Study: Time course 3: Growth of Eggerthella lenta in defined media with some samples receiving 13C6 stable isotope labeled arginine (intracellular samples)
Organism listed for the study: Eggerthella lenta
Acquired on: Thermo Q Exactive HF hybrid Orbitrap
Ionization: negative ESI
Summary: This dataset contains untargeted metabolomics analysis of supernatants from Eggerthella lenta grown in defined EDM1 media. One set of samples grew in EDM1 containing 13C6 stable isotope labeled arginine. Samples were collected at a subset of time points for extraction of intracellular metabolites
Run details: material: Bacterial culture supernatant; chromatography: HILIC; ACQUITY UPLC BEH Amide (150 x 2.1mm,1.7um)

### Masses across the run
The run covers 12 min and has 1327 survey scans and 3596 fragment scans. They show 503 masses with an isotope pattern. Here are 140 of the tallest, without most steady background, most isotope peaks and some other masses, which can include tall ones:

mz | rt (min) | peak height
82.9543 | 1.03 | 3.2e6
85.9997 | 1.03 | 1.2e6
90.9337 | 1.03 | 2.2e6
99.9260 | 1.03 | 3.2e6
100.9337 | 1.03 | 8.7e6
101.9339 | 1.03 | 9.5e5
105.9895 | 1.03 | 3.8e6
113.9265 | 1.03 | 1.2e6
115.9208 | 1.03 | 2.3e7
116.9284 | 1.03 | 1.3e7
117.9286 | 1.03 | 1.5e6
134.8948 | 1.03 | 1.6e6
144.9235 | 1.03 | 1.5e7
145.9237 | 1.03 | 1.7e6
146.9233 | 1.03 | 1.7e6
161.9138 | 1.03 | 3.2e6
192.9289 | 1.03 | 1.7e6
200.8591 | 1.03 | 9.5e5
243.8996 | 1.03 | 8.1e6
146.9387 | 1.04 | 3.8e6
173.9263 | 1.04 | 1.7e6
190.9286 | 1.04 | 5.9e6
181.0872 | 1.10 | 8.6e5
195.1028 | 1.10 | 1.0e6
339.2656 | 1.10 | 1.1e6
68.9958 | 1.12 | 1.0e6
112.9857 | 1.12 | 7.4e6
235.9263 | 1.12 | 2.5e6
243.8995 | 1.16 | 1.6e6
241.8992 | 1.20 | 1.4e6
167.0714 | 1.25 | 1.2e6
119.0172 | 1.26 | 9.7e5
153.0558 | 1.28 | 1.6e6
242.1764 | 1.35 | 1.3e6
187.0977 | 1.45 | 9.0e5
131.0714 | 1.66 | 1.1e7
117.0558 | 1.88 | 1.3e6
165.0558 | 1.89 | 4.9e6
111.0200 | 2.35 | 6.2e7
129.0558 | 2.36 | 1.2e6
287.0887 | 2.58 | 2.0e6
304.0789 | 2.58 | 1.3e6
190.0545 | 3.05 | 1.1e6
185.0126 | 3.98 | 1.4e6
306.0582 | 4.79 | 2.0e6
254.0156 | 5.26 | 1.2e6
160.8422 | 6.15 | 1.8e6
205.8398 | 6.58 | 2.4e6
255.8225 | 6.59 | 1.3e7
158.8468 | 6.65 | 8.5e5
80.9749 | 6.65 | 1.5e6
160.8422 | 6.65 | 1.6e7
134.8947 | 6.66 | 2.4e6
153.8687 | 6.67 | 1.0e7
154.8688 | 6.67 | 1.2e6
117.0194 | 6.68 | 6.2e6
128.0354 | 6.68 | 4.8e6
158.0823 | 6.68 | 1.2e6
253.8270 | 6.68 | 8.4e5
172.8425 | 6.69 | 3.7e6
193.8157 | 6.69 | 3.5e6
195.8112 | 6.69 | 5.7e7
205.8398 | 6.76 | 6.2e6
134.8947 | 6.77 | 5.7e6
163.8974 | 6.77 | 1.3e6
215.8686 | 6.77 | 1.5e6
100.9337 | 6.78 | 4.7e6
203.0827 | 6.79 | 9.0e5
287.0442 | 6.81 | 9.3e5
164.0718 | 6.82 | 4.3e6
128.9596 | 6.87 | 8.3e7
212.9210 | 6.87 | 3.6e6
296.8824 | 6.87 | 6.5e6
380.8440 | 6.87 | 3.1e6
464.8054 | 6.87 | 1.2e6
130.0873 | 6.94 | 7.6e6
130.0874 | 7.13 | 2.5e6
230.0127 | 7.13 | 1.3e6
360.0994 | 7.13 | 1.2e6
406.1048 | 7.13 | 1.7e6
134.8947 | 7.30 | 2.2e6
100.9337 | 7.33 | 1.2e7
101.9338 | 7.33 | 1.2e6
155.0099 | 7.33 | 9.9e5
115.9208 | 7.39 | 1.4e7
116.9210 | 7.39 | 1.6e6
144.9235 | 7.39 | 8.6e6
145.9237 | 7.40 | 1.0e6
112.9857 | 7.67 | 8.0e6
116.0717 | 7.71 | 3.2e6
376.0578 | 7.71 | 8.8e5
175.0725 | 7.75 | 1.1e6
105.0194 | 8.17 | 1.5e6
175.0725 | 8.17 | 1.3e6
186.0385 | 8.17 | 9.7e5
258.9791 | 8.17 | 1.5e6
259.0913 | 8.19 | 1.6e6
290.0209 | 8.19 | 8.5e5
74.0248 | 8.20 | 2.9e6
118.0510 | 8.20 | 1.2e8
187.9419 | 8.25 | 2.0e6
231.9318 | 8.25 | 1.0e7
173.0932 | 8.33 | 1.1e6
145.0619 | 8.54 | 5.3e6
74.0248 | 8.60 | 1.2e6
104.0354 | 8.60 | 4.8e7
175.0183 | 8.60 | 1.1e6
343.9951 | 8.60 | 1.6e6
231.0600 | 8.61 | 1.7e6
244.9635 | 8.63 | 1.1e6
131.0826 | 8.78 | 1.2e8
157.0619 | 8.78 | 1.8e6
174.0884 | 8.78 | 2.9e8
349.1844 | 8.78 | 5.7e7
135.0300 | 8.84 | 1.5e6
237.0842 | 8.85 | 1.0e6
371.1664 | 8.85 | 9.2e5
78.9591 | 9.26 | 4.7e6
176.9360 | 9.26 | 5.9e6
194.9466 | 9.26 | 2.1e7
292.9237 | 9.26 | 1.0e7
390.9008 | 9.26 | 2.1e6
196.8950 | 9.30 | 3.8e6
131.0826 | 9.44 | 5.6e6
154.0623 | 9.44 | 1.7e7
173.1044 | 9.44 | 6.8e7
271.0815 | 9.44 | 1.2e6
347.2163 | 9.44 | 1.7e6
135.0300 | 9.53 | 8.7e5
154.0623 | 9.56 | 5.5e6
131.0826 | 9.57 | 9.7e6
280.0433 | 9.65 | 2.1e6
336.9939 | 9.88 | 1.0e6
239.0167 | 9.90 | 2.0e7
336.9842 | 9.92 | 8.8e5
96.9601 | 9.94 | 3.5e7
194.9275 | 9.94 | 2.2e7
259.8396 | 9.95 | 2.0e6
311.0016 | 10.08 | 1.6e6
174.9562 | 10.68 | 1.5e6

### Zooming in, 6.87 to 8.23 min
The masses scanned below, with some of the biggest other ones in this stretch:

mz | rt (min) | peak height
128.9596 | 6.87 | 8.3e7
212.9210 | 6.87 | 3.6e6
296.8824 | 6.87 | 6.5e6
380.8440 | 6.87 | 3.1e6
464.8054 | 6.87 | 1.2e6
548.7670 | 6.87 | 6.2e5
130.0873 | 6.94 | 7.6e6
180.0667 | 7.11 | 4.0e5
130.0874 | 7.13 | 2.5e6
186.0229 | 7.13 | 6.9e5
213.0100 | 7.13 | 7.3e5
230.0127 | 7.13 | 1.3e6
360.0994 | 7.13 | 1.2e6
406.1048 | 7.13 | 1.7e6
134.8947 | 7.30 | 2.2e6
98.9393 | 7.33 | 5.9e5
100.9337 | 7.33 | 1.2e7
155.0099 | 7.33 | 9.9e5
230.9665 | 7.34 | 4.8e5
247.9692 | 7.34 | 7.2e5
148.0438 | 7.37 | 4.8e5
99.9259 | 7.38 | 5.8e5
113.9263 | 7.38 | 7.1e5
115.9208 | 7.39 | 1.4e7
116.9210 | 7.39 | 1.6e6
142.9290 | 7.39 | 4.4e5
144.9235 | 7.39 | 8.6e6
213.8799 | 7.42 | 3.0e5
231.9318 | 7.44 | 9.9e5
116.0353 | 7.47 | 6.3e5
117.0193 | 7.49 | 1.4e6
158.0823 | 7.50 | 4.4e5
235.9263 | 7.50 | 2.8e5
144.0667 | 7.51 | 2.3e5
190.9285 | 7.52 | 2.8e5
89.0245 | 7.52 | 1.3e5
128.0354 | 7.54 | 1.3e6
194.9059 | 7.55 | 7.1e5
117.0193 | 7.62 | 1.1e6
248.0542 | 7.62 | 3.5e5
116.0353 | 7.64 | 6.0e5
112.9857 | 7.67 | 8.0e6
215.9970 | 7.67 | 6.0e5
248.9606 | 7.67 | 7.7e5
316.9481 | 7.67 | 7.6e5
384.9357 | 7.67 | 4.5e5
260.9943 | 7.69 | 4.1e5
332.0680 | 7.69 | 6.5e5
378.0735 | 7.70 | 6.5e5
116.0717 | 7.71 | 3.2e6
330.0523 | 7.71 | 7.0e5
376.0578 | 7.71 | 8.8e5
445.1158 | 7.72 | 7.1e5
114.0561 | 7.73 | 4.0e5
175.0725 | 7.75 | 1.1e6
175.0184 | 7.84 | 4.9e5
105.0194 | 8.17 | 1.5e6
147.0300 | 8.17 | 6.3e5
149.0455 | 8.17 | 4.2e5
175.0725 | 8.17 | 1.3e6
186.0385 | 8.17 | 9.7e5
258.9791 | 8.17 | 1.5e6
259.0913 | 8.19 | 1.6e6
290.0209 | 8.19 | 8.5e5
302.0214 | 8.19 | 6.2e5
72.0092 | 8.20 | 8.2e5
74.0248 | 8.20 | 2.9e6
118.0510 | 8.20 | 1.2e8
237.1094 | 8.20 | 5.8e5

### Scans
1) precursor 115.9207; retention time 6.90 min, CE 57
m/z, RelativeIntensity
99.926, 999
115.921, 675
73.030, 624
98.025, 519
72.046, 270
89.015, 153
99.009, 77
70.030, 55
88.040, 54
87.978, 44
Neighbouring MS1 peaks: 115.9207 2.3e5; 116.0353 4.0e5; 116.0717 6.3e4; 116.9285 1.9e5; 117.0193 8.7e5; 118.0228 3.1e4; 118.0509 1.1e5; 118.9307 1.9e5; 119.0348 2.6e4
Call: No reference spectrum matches. Formula: undetermined. The spectrum may be mixed.

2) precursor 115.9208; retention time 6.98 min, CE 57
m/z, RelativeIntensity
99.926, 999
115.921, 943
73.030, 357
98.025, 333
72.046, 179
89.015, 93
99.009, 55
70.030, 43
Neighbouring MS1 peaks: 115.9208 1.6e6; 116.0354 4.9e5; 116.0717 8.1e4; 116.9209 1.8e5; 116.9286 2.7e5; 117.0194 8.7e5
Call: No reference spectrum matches. Formula: undetermined.

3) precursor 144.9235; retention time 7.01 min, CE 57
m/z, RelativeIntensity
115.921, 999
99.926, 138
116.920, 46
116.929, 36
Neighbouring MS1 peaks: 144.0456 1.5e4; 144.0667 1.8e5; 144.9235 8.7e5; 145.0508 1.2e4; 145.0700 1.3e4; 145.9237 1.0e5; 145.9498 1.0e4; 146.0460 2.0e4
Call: Likely inorganic or metal-containing ion.

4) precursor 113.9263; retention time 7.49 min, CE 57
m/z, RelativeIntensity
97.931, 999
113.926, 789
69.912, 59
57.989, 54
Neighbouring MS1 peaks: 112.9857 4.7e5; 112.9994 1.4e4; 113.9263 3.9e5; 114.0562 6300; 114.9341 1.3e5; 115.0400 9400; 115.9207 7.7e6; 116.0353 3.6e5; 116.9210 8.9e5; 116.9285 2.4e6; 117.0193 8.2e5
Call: Likely inorganic or metal-containing ion. A better scan would help confirm this.

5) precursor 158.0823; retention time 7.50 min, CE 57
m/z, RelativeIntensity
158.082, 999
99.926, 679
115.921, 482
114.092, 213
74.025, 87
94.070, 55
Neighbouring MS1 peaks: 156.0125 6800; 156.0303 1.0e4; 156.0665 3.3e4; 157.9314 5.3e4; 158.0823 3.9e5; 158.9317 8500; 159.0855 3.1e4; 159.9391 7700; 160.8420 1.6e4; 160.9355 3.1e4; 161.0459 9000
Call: Tentative composition C7H12NO3-.

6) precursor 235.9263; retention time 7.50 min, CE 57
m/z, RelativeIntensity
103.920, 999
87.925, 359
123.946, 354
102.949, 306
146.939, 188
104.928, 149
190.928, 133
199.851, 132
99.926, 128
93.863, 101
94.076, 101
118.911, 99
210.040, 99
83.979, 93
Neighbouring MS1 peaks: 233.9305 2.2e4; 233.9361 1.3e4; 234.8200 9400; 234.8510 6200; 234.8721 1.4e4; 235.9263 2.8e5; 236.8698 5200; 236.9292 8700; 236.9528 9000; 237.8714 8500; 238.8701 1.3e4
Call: Likely inorganic or metal-containing ion.

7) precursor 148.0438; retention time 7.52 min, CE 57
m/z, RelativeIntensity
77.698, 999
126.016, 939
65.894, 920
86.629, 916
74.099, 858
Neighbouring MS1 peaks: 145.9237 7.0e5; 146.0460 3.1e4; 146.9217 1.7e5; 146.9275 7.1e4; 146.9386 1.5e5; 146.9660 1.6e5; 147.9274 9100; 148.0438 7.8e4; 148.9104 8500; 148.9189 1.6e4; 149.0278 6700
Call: Tentative composition C5H10NO2S-. Much of the strong signal is not assigned to this ion.

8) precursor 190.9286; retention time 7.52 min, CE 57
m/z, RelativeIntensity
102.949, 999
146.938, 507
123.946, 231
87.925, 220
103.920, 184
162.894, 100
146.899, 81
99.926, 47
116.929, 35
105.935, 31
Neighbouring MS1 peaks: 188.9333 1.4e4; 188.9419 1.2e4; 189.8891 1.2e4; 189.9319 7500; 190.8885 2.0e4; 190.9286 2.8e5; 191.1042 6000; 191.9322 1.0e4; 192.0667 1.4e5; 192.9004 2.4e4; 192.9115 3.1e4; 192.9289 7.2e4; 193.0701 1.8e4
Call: Likely inorganic or metal-containing ion.

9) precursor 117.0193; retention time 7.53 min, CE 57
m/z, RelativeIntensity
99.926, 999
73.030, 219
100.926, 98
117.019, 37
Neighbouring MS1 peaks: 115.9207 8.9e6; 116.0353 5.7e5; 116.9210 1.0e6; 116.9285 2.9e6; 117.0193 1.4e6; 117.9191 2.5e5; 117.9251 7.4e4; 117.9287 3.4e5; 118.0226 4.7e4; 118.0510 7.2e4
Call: Composition C4H5O4-; not identified further. The spectrum may be mixed.

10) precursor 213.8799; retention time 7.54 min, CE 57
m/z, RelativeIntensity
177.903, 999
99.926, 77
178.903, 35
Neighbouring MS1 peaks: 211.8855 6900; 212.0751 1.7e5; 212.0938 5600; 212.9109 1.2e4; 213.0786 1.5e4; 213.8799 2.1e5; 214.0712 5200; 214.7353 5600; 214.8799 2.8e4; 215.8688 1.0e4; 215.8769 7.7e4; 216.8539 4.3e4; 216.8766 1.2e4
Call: Likely inorganic or metal-containing ion.

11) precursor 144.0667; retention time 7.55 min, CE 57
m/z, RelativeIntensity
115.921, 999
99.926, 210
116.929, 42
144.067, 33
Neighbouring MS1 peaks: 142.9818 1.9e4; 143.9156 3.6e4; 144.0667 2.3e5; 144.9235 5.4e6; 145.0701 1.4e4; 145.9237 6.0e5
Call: Tentative composition C6H10NO3-. Possibly formed in the source. Much of the strong signal is not assigned to this ion.

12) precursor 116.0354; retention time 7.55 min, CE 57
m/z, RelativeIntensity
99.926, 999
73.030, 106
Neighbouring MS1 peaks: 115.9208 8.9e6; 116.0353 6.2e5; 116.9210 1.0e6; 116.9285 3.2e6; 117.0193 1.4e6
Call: Composition C4H6NO3-; not identified further. Much of the strong signal is not assigned to this ion. The spectrum may be mixed.

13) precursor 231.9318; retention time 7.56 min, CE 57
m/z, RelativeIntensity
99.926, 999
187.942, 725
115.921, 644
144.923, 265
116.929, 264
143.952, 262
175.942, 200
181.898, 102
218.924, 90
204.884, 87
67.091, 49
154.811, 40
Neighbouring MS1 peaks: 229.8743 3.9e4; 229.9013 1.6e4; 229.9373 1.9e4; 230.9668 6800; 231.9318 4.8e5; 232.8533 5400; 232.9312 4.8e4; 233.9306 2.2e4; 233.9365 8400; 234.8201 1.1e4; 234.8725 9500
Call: Likely inorganic or metal-containing ion.

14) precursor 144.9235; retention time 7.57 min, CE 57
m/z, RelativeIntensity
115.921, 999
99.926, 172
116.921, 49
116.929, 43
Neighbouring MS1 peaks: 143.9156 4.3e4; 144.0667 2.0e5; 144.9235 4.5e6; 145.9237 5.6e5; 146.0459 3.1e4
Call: Likely inorganic or metal-containing ion.

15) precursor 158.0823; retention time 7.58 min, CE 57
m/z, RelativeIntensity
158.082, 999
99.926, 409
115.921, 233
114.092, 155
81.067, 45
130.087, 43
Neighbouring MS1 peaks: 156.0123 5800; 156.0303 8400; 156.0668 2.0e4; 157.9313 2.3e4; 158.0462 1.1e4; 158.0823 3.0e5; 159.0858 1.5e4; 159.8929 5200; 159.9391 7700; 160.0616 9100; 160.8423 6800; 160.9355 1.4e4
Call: Tentative composition C7H12NO3-.

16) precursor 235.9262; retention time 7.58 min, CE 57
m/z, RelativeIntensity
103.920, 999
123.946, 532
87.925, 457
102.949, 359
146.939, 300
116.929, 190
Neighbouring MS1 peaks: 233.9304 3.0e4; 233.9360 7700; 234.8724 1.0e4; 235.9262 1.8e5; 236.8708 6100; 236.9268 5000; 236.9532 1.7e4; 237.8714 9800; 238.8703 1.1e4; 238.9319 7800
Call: Likely inorganic or metal-containing ion.

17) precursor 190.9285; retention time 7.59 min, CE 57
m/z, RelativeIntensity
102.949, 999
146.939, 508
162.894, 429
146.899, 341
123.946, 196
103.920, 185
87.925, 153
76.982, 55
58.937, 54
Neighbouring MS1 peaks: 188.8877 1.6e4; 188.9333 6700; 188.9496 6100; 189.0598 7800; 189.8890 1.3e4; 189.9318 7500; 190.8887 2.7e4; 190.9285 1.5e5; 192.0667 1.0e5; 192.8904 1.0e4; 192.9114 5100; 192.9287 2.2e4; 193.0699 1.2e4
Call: Likely inorganic or metal-containing ion.

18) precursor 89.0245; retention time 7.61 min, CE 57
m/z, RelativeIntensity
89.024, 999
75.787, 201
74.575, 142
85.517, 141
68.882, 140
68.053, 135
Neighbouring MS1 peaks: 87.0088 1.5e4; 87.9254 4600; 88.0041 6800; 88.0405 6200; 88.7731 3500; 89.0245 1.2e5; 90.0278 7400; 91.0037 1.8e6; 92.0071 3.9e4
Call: Tentative composition C3H5O3-. A better scan would help confirm this.

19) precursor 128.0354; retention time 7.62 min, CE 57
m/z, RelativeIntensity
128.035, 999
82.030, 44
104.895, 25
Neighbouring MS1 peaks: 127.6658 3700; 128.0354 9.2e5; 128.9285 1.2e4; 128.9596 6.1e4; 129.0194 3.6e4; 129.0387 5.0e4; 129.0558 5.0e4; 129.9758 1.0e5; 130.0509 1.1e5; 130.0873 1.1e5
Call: Composition C5H6NO3-; not identified further. A better scan would help confirm this.
Peak formulas, by exact mass:
  128.035 = precursor
  82.030 = C4H4NO- (loss of CH2O2)

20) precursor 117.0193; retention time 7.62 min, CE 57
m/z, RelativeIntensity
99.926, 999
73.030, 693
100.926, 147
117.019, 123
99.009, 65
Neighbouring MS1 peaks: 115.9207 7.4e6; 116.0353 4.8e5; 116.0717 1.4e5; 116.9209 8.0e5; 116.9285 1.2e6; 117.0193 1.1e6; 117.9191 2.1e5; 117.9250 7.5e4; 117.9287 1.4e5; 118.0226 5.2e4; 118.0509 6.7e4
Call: Likely Succinic acid, O=C(O)CCC(=O)O (C4H6O4, [M-H]-). The spectrum may be mixed.

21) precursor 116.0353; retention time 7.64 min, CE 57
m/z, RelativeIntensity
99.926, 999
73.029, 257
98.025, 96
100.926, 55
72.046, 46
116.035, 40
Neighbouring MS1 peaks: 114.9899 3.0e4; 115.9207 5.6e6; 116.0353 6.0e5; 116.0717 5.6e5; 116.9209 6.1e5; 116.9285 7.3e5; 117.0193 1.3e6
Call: Composition C4H6NO3-; not identified further. The spectrum may be mixed.

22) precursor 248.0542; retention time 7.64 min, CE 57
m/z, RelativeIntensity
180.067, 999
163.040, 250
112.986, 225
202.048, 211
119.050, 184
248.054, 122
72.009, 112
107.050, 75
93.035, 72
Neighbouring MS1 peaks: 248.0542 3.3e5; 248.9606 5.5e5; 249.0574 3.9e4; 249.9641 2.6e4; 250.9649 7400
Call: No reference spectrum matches. Formula: undetermined. Mass differences fit CH2O2 to 202.048.

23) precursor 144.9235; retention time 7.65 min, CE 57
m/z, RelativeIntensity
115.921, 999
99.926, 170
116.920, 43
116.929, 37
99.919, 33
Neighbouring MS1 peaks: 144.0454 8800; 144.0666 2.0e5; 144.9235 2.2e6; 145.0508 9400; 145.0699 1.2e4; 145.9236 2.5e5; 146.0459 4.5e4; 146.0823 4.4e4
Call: Likely inorganic or metal-containing ion.

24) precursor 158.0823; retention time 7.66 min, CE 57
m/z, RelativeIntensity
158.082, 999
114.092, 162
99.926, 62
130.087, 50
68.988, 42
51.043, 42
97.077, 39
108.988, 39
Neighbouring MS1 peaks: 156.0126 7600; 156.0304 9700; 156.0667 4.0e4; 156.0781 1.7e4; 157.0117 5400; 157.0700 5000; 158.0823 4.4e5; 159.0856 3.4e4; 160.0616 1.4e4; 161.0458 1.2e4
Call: Likely formula C7H13NO3 ([M-H]-, ion C7H12NO3-).

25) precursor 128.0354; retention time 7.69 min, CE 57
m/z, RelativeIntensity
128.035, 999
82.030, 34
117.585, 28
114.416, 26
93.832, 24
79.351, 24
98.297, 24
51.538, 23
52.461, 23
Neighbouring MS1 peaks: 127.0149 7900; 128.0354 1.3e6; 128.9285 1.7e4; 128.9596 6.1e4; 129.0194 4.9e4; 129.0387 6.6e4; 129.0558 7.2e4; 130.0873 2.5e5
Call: Composition C5H6NO3-; not identified further. A better scan would help confirm this.

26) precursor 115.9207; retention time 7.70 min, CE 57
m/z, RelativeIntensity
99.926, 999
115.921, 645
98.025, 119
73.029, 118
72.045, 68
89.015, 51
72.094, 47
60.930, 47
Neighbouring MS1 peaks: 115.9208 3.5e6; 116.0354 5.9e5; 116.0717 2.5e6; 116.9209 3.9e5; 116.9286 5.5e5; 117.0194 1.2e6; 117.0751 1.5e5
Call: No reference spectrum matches. Formula: undetermined.

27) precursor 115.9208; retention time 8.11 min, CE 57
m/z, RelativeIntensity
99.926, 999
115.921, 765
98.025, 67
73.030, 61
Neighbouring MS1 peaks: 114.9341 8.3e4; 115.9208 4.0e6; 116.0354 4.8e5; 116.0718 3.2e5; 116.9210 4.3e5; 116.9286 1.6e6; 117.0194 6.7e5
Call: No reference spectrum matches. Formula: undetermined.

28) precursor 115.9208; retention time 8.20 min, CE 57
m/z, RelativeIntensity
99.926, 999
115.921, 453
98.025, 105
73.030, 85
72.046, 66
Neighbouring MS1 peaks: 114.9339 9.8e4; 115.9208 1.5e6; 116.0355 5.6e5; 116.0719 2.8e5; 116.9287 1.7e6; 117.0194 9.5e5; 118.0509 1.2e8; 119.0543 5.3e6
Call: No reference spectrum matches. Formula: undetermined.

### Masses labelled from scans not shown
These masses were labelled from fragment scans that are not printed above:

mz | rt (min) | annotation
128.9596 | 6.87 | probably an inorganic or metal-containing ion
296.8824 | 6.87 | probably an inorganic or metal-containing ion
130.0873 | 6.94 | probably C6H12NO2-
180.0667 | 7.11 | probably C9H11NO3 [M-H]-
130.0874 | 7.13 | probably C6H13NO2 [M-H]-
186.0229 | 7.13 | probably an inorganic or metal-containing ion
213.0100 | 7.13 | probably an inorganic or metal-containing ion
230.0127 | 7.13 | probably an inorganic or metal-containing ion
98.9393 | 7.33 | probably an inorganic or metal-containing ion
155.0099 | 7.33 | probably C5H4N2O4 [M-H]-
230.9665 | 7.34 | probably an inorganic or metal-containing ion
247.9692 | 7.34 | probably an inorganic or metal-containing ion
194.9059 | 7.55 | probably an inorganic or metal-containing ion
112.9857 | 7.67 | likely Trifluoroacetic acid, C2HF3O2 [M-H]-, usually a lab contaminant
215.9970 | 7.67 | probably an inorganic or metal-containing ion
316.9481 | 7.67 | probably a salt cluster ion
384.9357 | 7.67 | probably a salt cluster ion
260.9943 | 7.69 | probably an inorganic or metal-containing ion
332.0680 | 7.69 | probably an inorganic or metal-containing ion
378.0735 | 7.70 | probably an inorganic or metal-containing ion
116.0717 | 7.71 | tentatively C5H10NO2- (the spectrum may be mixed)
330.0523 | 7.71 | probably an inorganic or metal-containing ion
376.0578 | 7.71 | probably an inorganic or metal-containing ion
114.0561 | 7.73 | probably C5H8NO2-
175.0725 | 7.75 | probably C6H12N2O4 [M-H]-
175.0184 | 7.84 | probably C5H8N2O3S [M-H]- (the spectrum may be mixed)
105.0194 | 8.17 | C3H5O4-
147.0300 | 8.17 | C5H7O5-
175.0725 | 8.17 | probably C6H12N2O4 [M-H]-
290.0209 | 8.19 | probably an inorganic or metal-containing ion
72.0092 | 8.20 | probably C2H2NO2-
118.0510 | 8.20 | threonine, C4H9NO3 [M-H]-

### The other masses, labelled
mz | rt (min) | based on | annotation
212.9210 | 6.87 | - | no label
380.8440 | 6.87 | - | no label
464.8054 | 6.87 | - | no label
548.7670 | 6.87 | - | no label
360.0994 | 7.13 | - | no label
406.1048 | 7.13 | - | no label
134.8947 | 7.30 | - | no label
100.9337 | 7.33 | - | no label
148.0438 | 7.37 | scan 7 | tentatively C5H10NO2S- (the spectrum may be mixed)
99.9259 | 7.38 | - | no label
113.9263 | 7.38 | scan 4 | probably an inorganic or metal-containing ion
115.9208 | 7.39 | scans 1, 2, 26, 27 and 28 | no label
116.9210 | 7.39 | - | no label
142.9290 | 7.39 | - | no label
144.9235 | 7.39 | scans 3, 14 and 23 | probably an inorganic or metal-containing ion
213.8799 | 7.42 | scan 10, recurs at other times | probably an inorganic or metal-containing ion (perhaps background, or a peak's tail)
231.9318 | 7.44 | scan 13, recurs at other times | probably an inorganic or metal-containing ion (perhaps background, or a peak's tail)
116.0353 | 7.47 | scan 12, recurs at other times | probably C4H6NO3- (the spectrum may be mixed) (perhaps background, or a peak's tail)
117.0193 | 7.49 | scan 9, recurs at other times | probably C4H5O4- (the spectrum may be mixed) (perhaps background, or a peak's tail)
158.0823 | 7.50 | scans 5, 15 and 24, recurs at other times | probably C7H13NO3 [M-H]- (perhaps background, or a peak's tail)
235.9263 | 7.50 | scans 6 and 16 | probably an inorganic or metal-containing ion
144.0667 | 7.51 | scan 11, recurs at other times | tentatively C6H10NO3- (the spectrum may be mixed) (perhaps background, or a peak's tail)
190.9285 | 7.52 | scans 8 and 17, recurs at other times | probably an inorganic or metal-containing ion (perhaps background, or a peak's tail)
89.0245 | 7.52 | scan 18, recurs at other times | tentatively C3H5O3- (perhaps background, or a peak's tail)
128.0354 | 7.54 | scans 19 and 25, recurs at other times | probably C5H6NO3- (perhaps background, or a peak's tail)
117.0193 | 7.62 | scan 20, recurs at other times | likely Succinic acid, C4H6O4 [M-H]- (the spectrum may be mixed) (perhaps background, or a peak's tail)
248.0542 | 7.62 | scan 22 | no label
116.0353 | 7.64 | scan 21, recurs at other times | probably C4H6NO3- (the spectrum may be mixed) (perhaps background, or a peak's tail)
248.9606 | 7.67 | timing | probably [2M+Na-2H]- of the molecule that gives 112.9857 (likely Trifluoroacetic acid), usually a lab contaminant
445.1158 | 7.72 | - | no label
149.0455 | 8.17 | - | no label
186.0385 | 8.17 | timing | probably [M-H+HCOONa]- of the molecule that gives 118.0510 (threonine)
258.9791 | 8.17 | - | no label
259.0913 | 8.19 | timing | probably [2M+Na-2H]- of the molecule that gives 118.0510 (threonine)
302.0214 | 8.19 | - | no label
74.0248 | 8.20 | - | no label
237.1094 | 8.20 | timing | probably [2M-H]- of the molecule that gives 118.0510 (threonine)

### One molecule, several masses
- At 7.67 min, 2 masses probably come from one molecule, likely Trifluoroacetic acid (C2HF3O2), usually a lab contaminant: 112.9857 [M-H]- and 248.9606 [2M+Na-2H]-.
- At 8.20 min, 4 masses probably come from one molecule, threonine (C4H9NO3): 118.0510 [M-H]-, 186.0385 [M-H+HCOONa]-, 237.1094 [2M-H]- and 259.0913 [2M+Na-2H]-.